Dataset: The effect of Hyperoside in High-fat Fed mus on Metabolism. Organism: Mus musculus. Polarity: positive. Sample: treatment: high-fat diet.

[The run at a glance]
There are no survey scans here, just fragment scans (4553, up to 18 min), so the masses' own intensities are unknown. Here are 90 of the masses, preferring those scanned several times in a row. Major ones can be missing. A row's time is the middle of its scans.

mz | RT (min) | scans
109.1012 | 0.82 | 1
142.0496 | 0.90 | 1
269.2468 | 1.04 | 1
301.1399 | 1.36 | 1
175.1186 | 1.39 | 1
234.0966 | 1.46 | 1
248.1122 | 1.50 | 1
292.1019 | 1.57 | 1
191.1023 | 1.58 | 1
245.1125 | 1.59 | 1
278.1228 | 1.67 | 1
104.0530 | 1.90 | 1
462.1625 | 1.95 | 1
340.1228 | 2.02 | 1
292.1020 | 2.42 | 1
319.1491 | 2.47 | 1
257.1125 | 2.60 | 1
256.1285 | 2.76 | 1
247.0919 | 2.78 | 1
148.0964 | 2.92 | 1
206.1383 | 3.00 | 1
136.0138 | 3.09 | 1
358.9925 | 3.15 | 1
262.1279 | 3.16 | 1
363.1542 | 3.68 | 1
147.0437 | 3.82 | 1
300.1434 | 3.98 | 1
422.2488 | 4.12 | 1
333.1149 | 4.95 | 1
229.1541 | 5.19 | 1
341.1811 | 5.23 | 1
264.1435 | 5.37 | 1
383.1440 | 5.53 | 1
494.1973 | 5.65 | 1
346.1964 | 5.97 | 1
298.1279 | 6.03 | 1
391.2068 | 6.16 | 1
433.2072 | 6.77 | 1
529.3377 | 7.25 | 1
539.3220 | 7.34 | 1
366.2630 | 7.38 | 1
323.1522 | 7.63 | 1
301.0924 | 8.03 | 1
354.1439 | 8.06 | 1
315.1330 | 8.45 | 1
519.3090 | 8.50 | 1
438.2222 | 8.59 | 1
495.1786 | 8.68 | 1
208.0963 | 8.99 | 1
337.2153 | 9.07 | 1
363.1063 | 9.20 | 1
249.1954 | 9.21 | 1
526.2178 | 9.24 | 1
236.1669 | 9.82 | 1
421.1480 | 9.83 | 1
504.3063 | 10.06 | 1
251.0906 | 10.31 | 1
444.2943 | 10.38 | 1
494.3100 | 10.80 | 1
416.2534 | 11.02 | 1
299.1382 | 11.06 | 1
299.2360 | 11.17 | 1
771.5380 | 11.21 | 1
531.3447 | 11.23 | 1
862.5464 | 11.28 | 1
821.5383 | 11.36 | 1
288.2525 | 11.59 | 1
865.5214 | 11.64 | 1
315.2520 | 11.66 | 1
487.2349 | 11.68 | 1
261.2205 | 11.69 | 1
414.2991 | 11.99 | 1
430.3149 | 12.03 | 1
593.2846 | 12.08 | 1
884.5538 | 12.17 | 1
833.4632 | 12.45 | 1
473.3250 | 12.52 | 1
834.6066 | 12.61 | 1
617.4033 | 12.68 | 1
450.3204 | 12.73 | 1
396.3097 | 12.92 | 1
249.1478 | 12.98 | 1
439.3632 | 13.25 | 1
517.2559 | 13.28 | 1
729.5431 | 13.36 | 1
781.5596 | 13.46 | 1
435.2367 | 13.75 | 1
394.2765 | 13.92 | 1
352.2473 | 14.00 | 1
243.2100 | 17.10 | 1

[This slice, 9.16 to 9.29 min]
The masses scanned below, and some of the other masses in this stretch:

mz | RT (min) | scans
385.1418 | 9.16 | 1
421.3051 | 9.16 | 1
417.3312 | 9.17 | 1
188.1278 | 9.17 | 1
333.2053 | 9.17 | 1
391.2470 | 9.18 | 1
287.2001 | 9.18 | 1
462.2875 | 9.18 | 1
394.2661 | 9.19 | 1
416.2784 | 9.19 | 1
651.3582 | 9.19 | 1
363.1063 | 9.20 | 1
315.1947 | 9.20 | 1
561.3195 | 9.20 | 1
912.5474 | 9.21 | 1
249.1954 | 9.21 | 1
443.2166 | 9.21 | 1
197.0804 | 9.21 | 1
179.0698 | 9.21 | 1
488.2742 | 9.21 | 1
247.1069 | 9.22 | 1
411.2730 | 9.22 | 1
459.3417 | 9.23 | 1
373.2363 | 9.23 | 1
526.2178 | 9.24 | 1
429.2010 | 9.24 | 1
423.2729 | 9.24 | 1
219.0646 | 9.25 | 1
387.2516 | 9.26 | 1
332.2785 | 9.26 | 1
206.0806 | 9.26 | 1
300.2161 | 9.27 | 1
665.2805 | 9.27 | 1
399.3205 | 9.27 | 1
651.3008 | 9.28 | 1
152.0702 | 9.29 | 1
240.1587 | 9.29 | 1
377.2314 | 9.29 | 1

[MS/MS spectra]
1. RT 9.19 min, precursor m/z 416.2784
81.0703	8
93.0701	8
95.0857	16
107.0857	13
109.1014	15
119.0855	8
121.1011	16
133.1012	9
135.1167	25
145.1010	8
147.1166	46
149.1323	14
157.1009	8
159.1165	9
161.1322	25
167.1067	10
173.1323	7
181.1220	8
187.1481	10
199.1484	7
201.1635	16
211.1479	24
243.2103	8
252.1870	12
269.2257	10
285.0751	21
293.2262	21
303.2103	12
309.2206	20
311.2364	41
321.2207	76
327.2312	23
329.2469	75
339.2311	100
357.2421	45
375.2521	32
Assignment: Composition C25H38NO4+; not identified further. Estimated probability 0.93.
Peaks:
- m/z 81.0703 C6H9+
- m/z 93.0701 C7H9+
- m/z 95.0857 C7H11+
- m/z 107.0857 C8H11+
- m/z 109.1014 C8H13+
- m/z 119.0855 C9H11+
- m/z 121.1011 C9H13+
- m/z 133.1012 C10H13+
- m/z 135.1167 C10H15+
- m/z 145.1010 C11H13+
- m/z 147.1166 C11H15+
- m/z 149.1323 C11H17+
- m/z 157.1009 C12H13+
- m/z 159.1165 C12H15+
- m/z 161.1322 C12H17+
- m/z 167.1067 C10H15O2+
- m/z 173.1323 C13H17+
- m/z 181.1220 C11H17O2+
- m/z 187.1481 C14H19+
- m/z 199.1484 C15H19+
- m/z 201.1635 C15H21+
- m/z 211.1479 C16H19+
- m/z 243.2103 C18H27+ loss of C7H11NO4
- m/z 252.1870 C19H24+•
- m/z 269.2257 C20H29+ loss of C5H9NO4
- m/z 293.2262 C22H29+ loss of C3H9NO4
- m/z 303.2103 C23H27+
- m/z 309.2206 C22H29O+ loss of C3H9NO3
- m/z 311.2364 C22H31O+ loss of C3H7NO3
- m/z 321.2207 C23H29O+
- m/z 327.2312 C22H31O2+ loss of C3H7NO2
- m/z 329.2469 C22H33O2+ loss of C3H5NO2
- m/z 339.2311 C23H31O2+ loss of C2H7NO2
- m/z 357.2421 C23H33O3+ loss of C2H5NO
- m/z 375.2521 C23H35O4+ loss of C2H3N

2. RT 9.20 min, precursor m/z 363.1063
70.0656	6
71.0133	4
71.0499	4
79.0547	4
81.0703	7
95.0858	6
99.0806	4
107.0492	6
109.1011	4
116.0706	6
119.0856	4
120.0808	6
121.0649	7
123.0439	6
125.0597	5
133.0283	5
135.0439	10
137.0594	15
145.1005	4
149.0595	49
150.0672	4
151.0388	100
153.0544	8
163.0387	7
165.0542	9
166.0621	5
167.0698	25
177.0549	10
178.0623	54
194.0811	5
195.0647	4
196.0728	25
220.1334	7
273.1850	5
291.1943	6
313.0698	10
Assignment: Likely formula C18H18O8 ([M+H]+, ion C18H19O8+). Estimated probability 0.85.
Peaks:
- m/z 71.0133 C3H3O2+
- m/z 79.0547 C6H7+
- m/z 81.0703 C6H9+
- m/z 95.0858 C7H11+
- m/z 107.0492 C7H7O+
- m/z 109.1011 C8H13+
- m/z 119.0856 C9H11+
- m/z 121.0649 C8H9O+
- m/z 123.0439 C7H7O2+
- m/z 125.0597 C7H9O2+
- m/z 133.0283 C8H5O2+
- m/z 135.0439 C8H7O2+
- m/z 137.0594 C8H9O2+
- m/z 149.0595 C9H9O2+
- m/z 151.0388 C8H7O3+
- m/z 153.0544 C8H9O3+
- m/z 163.0387 C9H7O3+
- m/z 165.0542 C9H9O3+ loss of C9H10O5
- m/z 167.0698 C9H11O3+ loss of C9H8O5
- m/z 177.0549 C10H9O3+ loss of C8H10O5
- m/z 178.0623 C10H10O3+•
- m/z 195.0647 C10H11O4+ loss of C8H8O4
- m/z 196.0728 C10H12O4+•
- m/z 313.0698 C17H13O6+
Ranked candidates for C18H18O8 [M+H]+:
- COc1cc(C(=O)C(CO)Oc2ccc(C(=O)O)cc2OC)ccc1O (in silico) (18%)
- something else (82%)

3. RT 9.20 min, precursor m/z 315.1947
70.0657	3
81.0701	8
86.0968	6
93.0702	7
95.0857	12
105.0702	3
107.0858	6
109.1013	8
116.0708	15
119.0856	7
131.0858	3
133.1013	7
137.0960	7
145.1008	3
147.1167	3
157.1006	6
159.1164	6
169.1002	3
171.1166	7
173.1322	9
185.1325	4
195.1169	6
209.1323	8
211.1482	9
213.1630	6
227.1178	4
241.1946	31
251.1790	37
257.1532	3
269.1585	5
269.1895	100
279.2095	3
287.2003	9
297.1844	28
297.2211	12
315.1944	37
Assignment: Composition C20H27O3+; not identified further. Estimated probability 1.00. Likely class: Prenol lipids.
Peaks:
- m/z 81.0701 C6H9+
- m/z 93.0702 C7H9+
- m/z 95.0857 C7H11+
- m/z 107.0858 C8H11+
- m/z 109.1013 C8H13+
- m/z 119.0856 C9H11+ loss of C11H16O3
- m/z 133.1013 C10H13+ loss of C10H14O3
- m/z 137.0960 C9H13O+ loss of C11H14O2
- m/z 157.1006 C12H13+ loss of C8H14O3
- m/z 159.1164 C12H15+ loss of C8H12O3
- m/z 171.1166 C13H15+ loss of C7H12O3
- m/z 173.1322 C13H17+ loss of C7H10O3
- m/z 195.1169 C15H15+ loss of C5H12O3
- m/z 209.1323 C16H17+ loss of C4H10O3
- m/z 211.1482 C16H19+ loss of C4H8O3
- m/z 213.1630 C16H21+ loss of C4H6O3
- m/z 241.1946 C18H25+ loss of C2H2O3
- m/z 251.1790 C19H23+ loss of CH2O2 + H2O
- m/z 269.1895 C19H25O+ loss of CH2O2
- m/z 287.2003 C19H27O2+ loss of CO
- m/z 297.1844 C20H25O2+ loss of H2O
- m/z 315.1944 C20H27O3+ (precursor)

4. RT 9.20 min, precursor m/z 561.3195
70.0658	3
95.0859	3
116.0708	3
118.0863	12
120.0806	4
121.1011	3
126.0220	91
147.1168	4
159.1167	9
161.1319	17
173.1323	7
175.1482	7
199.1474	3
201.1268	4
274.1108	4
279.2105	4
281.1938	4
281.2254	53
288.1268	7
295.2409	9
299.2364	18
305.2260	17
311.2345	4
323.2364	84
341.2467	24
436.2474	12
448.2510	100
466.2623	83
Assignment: Ion formula probably C27H49N2O8S+. Estimated probability 0.55.
Peaks:
- m/z 118.0863 C5H12NO2+
- m/z 120.0806 C8H10N+
- m/z 126.0220 C2H8NO3S+
- m/z 147.1168 C11H15+
- m/z 159.1167 C12H15+
- m/z 161.1319 C12H17+
- m/z 173.1323 C13H17+
- m/z 175.1482 C13H19+
- m/z 274.1108 C12H20NO4S+
- m/z 281.2254 C21H29+
- m/z 288.1268 C13H22NO4S+
- m/z 295.2409 C22H31+
- m/z 299.2364 C21H31O+
- m/z 323.2364 C15H35N2O3S+
- m/z 448.2510 C25H38NO4S+
- m/z 466.2623 C25H40NO5S+

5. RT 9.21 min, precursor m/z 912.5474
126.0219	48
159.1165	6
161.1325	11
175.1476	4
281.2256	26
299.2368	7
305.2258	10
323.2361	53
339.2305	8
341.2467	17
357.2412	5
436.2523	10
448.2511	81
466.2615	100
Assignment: Low-mass fragments fit 161.1325 C12H17+, 159.1165 C12H15+. No formula scored well. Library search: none.

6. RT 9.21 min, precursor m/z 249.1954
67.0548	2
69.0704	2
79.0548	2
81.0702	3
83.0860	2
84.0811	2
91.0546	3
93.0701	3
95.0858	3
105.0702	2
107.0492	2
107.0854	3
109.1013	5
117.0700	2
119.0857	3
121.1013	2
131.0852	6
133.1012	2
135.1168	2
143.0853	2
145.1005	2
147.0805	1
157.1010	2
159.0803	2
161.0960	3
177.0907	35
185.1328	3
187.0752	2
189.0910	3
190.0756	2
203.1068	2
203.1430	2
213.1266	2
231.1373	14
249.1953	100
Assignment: Low-mass fragments fit 135.1168 C10H15+, 133.1012 C10H13+, 131.0852 C10H11+, 119.0857 C9H11+, 117.0700 C9H9+, 109.1013 C8H13+, 107.0854 C8H11+, 105.0702 C8H9+, 95.0858 C7H11+, 93.0701 C7H9+, 91.0546 C7H7+, 81.0702 C6H9+. No formula scored well. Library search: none.

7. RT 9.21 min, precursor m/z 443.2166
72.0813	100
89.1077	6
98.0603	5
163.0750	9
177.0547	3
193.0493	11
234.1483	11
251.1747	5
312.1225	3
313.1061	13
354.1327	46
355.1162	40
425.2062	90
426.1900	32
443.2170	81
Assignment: Composition C24H31N2O6+; not identified further. Estimated probability 0.95.
Peaks:
- m/z 72.0813 C4H10N+
- m/z 89.1077 C4H13N2+
- m/z 98.0603 C5H8NO+
- m/z 163.0750 C10H11O2+
- m/z 193.0493 C10H9O4+
- m/z 234.1483 C14H20NO2+
- m/z 251.1747 C14H23N2O2+ loss of C10H8O4
- m/z 313.1061 C18H17O5+ loss of C6H14N2O
- m/z 354.1327 C20H20NO5+ loss of C4H11NO
- m/z 355.1162 C20H19O6+ loss of C4H12N2
- m/z 425.2062 C24H29N2O5+ loss of H2O
- m/z 426.1900 C24H28NO6+ loss of NH3
- m/z 443.2170 C24H31N2O6+ (precursor)

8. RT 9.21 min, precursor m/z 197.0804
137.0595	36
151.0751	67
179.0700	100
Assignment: Likely formula C10H12O4 ([M+H]+, ion C10H13O4+). Estimated probability 0.77.
Peaks:
- m/z 137.0595 C8H9O2+ loss of C2H4O2
- m/z 151.0751 C9H11O2+ loss of CH2O2
- m/z 179.0700 C10H11O3+ loss of H2O
Ranked candidates for C10H12O4 [M+H]+:
- Xanthoxylin, COc1cc(O)c(C(C)=O)c(OC)c1 (47%)
- something else (53%)

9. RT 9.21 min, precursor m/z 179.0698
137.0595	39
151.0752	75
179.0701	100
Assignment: Elutes with scan 8, and together they fit one molecule, C10H12O4, as [M+H]+ there and [M+H-H2O]+ here. That would make the ion C10H11O3+.
Peaks:
- m/z 137.0595 C8H9O2+ loss of C2H2O
- m/z 151.0752 C9H11O2+ loss of CO
- m/z 179.0701 C10H11O3+ (precursor)
Ranked candidates for C10H10O3 [M+H]+:
- 6-methoxy-2,3-dihydrochromen-4-one, COc1ccc2c(c1)C(=O)CCO2 (8%)
- 5-methoxy-3-methyl-3H-1-benzofuran-2-one, COc1ccc2c(c1)C(C)C(=O)O2 (4%)
- 4,6-di(ethylidene)cyclohexane-1,2,3-trione, CC=C1CC(=CC)C(=O)C(=O)C1=O (4%)
- something else (84%)

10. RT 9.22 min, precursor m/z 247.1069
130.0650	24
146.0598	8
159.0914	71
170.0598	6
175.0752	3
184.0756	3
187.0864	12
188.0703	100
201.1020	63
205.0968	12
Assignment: Putatively N-Acetyltryptophan (C13H14N2O3, [M+H]+): CC(=O)NC(Cc1c[nH]c2ccccc12)C(=O)O.
Peaks:
- m/z 130.0650 C9H8N+ indolylmethyl (quinolinium)
- m/z 146.0598 C9H8NO+ loss of C4H7NO2
- m/z 159.0914 C10H11N2+ tryptophan immonium
- m/z 170.0598 C11H8NO+ loss of C2H7NO2
- m/z 184.0756 C12H10NO+ loss of CH5NO2
- m/z 187.0864 C11H11N2O+ loss of C2H4O2
- m/z 188.0703 C11H10NO2+ (piece *C(Cc1c[nH]c2ccccc12)C(=O)O)
- m/z 201.1020 C12H13N2O+ loss of CH2O2
- m/z 205.0968 C11H13N2O2+ loss of C2H2O

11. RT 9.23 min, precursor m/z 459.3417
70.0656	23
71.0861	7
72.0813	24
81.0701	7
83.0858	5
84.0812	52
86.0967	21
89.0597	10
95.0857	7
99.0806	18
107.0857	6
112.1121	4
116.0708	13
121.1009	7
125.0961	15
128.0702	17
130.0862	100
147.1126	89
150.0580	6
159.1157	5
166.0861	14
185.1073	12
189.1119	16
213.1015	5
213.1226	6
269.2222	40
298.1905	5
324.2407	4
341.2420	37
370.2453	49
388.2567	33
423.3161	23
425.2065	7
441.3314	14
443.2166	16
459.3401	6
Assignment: Ion formula probably C24H47N2O6+. Estimated probability 0.71.
Peaks:
- m/z 70.0656 C4H8N+
- m/z 71.0861 C5H11+
- m/z 72.0813 C4H10N+
- m/z 81.0701 C6H9+
- m/z 83.0858 C6H11+
- m/z 84.0812 C5H10N+
- m/z 86.0967 C5H12N+
- m/z 95.0857 C7H11+
- m/z 99.0806 C6H11O+
- m/z 107.0857 C8H11+
- m/z 112.1121 C7H14N+
- m/z 116.0708 C5H10NO2+
- m/z 121.1009 C9H13+
- m/z 125.0961 C8H13O+
- m/z 128.0702 C6H10NO2+
- m/z 130.0862 C6H12NO2+
- m/z 147.1126 C6H15N2O2+
- m/z 159.1157 C12H15+
- m/z 166.0861 C9H12NO2+
- m/z 185.1073 C12H13N2+
- m/z 189.1119 C9H17O4+
- m/z 213.1015 C13H13N2O+
- m/z 213.1226 C10H17N2O3+
- m/z 269.2222 C15H29N2O2+ loss of C9H18O4
- m/z 370.2453 C19H34N2O5+•
- m/z 441.3314 C24H45N2O5+ loss of H2O
- m/z 459.3401 C24H47N2O6+ (precursor)

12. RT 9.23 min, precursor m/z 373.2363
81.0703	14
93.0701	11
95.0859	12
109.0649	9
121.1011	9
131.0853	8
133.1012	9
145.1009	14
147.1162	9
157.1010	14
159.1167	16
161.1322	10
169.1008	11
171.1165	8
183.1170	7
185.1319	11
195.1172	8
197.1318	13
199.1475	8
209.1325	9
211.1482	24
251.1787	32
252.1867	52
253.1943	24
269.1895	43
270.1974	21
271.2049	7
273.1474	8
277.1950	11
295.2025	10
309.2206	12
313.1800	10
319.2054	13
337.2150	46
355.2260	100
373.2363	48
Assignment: Composition C23H33O4+; not identified further. Estimated probability 1.00.
Peaks:
- m/z 81.0703 C6H9+
- m/z 93.0701 C7H9+
- m/z 95.0859 C7H11+
- m/z 109.0649 C7H9O+
- m/z 121.1011 C9H13+
- m/z 131.0853 C10H11+
- m/z 133.1012 C10H13+
- m/z 145.1009 C11H13+
- m/z 147.1162 C11H15+
- m/z 157.1010 C12H13+
- m/z 159.1167 C12H15+
- m/z 161.1322 C12H17+
- m/z 169.1008 C13H13+
- m/z 171.1165 C13H15+
- m/z 183.1170 C14H15+ loss of C9H18O4
- m/z 185.1319 C14H17+ loss of C9H16O4
- m/z 195.1172 C15H15+ loss of C8H18O4
- m/z 197.1318 C15H17+ loss of C8H16O4
- m/z 199.1475 C15H19+ loss of C8H14O4
- m/z 209.1325 C16H17+ loss of C7H16O4
- m/z 211.1482 C16H19+ loss of C7H14O4
- m/z 251.1787 C19H23+ loss of C4H10O4
- m/z 252.1867 C19H24+•
- m/z 253.1943 C19H25+ loss of C4H8O4
- m/z 269.1895 C19H25O+ loss of C4H8O3
- m/z 270.1974 C19H26O+•
- m/z 271.2049 C19H27O+ loss of C4H6O3
- m/z 273.1474 C17H21O3+ loss of C6H12O
- m/z 277.1950 C21H25+
- m/z 309.2206 C22H29O+ loss of CH2O2 + H2O
- m/z 313.1800 C20H25O3+ loss of C3H8O
- m/z 319.2054 C23H27O+ loss of 3 H2O
- m/z 337.2150 C23H29O2+ loss of 2 H2O
- m/z 355.2260 C23H31O3+ loss of H2O
- m/z 373.2363 C23H33O4+ (precursor)

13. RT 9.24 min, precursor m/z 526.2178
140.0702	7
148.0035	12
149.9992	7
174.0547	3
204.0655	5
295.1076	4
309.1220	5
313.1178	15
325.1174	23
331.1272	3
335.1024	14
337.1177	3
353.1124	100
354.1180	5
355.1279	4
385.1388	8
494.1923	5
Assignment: Ion formula probably C27H32N3O8+. Estimated probability 0.66.
Peaks:
- m/z 140.0702 C7H10NO2+
- m/z 204.0655 C11H10NO3+
- m/z 313.1178 C17H17N2O4+
- m/z 325.1174 C18H17N2O4+
- m/z 335.1024 C19H15N2O4+ loss of C8H17NO4
- m/z 353.1124 C19H17N2O5+ loss of C8H15NO3
- m/z 385.1388 C20H21N2O6+ loss of C7H11NO2
- m/z 494.1923 C26H28N3O7+ loss of CH4O

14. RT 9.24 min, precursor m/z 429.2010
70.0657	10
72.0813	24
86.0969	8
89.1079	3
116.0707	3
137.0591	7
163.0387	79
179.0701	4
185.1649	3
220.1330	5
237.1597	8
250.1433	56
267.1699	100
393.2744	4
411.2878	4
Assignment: Candidate ion formulas, none certain: C23H29N2O6+ 0.60. Top candidate: [M+H]+ of C23H28N2O6. Assuming C23H29N2O6+: peaks explained: 267.1699 C14H23N2O3+, 250.1433 C14H20NO3+, 237.1597 C13H21N2O2+, 220.1330 C13H18NO2+, 163.0387 C9H7O3+, 137.0591 C8H9O2+, 86.0969 C5H12N+, 72.0813 C4H10N+, 70.0657 C4H8N+. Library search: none.

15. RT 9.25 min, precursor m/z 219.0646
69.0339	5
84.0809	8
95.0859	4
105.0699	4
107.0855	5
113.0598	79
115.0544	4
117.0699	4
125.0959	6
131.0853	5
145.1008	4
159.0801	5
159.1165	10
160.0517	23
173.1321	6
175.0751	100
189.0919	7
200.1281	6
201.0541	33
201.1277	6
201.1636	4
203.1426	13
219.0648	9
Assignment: Likely formula C12H10O4 ([M+H]+, ion C12H11O4+). Estimated probability 0.89.
Peaks:
- m/z 69.0339 C4H5O+ loss of C8H6O3
- m/z 115.0544 C9H7+ loss of C3H4O4
- m/z 117.0699 C9H9+ loss of C3H2O4
- m/z 131.0853 C10H11+ loss of C2O4
- m/z 160.0517 C10H8O2+•
- m/z 175.0751 C11H11O2+ loss of CO2
- m/z 201.0541 C12H9O3+ loss of H2O
- m/z 219.0648 C12H11O4+ (precursor)
Ranked candidates for C12H10O4 [M+H]+:
- 4-hydroxy-7-methoxynaphthalene-2-carboxylic acid, COc1ccc2c(O)cc(C(=O)O)cc2c1 (19%)
- 8-hydroxy-4-methoxynaphthalene-2-carboxylic acid, COc1cc(C(=O)O)cc2c(O)cccc12 (11%)
- 4-hydroxy-8-methoxynaphthalene-2-carboxylic acid, COc1cccc2c(O)cc(C(=O)O)cc12 (10%)
- 4-hydroxy-6-methoxynaphthalene-1-carboxylic acid, COc1ccc2c(C(=O)O)ccc(O)c2c1 (5%)
- something else (55%)

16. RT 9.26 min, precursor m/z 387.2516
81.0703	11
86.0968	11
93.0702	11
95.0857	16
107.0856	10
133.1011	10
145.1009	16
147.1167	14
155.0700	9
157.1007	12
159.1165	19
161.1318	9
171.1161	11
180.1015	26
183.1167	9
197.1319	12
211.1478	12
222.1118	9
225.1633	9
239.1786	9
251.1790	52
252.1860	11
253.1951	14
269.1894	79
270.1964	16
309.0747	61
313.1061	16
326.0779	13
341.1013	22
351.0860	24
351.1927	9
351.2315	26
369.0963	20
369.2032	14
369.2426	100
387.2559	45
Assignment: Neutral losses: H2O to 369.2426, 2 H2O to 351.2315. Low-mass fragments fit 159.1165 C12H15+, 157.1007 C12H13+, 155.0700 C8H11O3+, 147.1167 C11H15+, 145.1009 C11H13+, 133.1011 C10H13+, 107.0856 C8H11+, 95.0857 C7H11+, 93.0702 C7H9+, 86.0968 C5H12N+, 81.0703 C6H9+. No formula scored well. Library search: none.

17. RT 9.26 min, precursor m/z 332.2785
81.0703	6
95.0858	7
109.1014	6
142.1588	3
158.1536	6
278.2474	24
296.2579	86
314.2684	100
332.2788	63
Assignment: Likely formula C18H37NO4 ([M+H]+, ion C18H38NO4+). Estimated probability 0.84.
Peaks:
- m/z 81.0703 C6H9+
- m/z 95.0858 C7H11+
- m/z 109.1014 C8H13+
- m/z 158.1536 C9H20NO+ loss of C9H18O3
- m/z 278.2474 C18H32NO+ loss of 3 H2O
- m/z 296.2579 C18H34NO2+ loss of 2 H2O
- m/z 314.2684 C18H36NO3+ loss of H2O
- m/z 332.2788 C18H38NO4+ (precursor)

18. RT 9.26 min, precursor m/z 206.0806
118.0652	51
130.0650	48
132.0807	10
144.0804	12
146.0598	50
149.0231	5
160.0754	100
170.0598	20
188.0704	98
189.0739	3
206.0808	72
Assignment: Indolelactic acid, C11H11NO3, [M+H]+, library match (level 2). SMILES O=C(O)C(O)Cc1c[nH]c2ccccc12.
Peaks:
- m/z 118.0652 C8H8N+ (piece *c1c[nH]c2ccccc12)
- m/z 130.0650 C9H8N+ indolylmethyl (quinolinium)
- m/z 132.0807 C9H10N+ (piece *Cc1c[nH]c2ccccc12)
- m/z 144.0804 C10H10N+ loss of CH2O3
- m/z 146.0598 C9H8NO+ loss of C2H4O2
- m/z 160.0754 C10H10NO+ loss of CH2O2
- m/z 170.0598 C11H8NO+ loss of 2 H2O
- m/z 188.0704 C11H10NO2+ loss of H2O
- m/z 206.0808 C11H12NO3+ (precursor)

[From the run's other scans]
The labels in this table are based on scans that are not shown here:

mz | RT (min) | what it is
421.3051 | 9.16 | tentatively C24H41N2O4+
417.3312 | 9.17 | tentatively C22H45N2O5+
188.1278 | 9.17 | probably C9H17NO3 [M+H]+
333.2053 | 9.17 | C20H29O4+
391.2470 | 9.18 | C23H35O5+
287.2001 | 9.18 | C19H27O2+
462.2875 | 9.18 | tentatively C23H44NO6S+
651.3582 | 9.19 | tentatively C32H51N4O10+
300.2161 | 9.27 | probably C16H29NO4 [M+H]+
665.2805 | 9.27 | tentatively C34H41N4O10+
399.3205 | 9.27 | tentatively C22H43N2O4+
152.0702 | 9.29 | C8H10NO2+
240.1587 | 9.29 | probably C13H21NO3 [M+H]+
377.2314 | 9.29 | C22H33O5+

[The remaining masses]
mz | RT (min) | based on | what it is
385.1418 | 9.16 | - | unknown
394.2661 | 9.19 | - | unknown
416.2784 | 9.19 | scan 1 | C25H38NO4+
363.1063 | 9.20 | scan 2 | probably C18H18O8 [M+H]+
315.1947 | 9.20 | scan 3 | C20H27O3+
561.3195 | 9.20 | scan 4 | tentatively C27H49N2O8S+
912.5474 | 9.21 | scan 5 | unknown
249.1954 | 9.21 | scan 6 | unknown
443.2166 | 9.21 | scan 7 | C24H31N2O6+
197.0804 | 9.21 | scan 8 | probably C10H12O4 [M+H]+
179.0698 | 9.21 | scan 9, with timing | probably [M+H-H2O]+ of the molecule that gives 197.0804 (C10H12O4)
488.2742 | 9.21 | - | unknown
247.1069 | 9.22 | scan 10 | putatively N-Acetyltryptophan, C13H14N2O3 [M+H]+
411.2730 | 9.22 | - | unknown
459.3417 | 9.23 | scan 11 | tentatively C24H47N2O6+
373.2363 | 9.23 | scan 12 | C23H33O4+
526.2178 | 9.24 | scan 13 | tentatively C27H32N3O8+
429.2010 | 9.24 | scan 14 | unknown
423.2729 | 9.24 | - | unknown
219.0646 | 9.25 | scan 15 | probably C12H10O4 [M+H]+
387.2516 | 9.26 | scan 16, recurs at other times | unknown (perhaps background, or a peak's tail)
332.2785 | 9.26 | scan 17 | probably C18H37NO4 [M+H]+
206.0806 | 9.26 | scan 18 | putatively Indolelactic acid, C11H11NO3 [M+H]+
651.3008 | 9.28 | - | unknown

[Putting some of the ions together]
- At 9.21 min, 2 masses probably come from one molecule, C10H12O4: 197.0804 [M+H]+ and 179.0698 [M+H-H2O]+.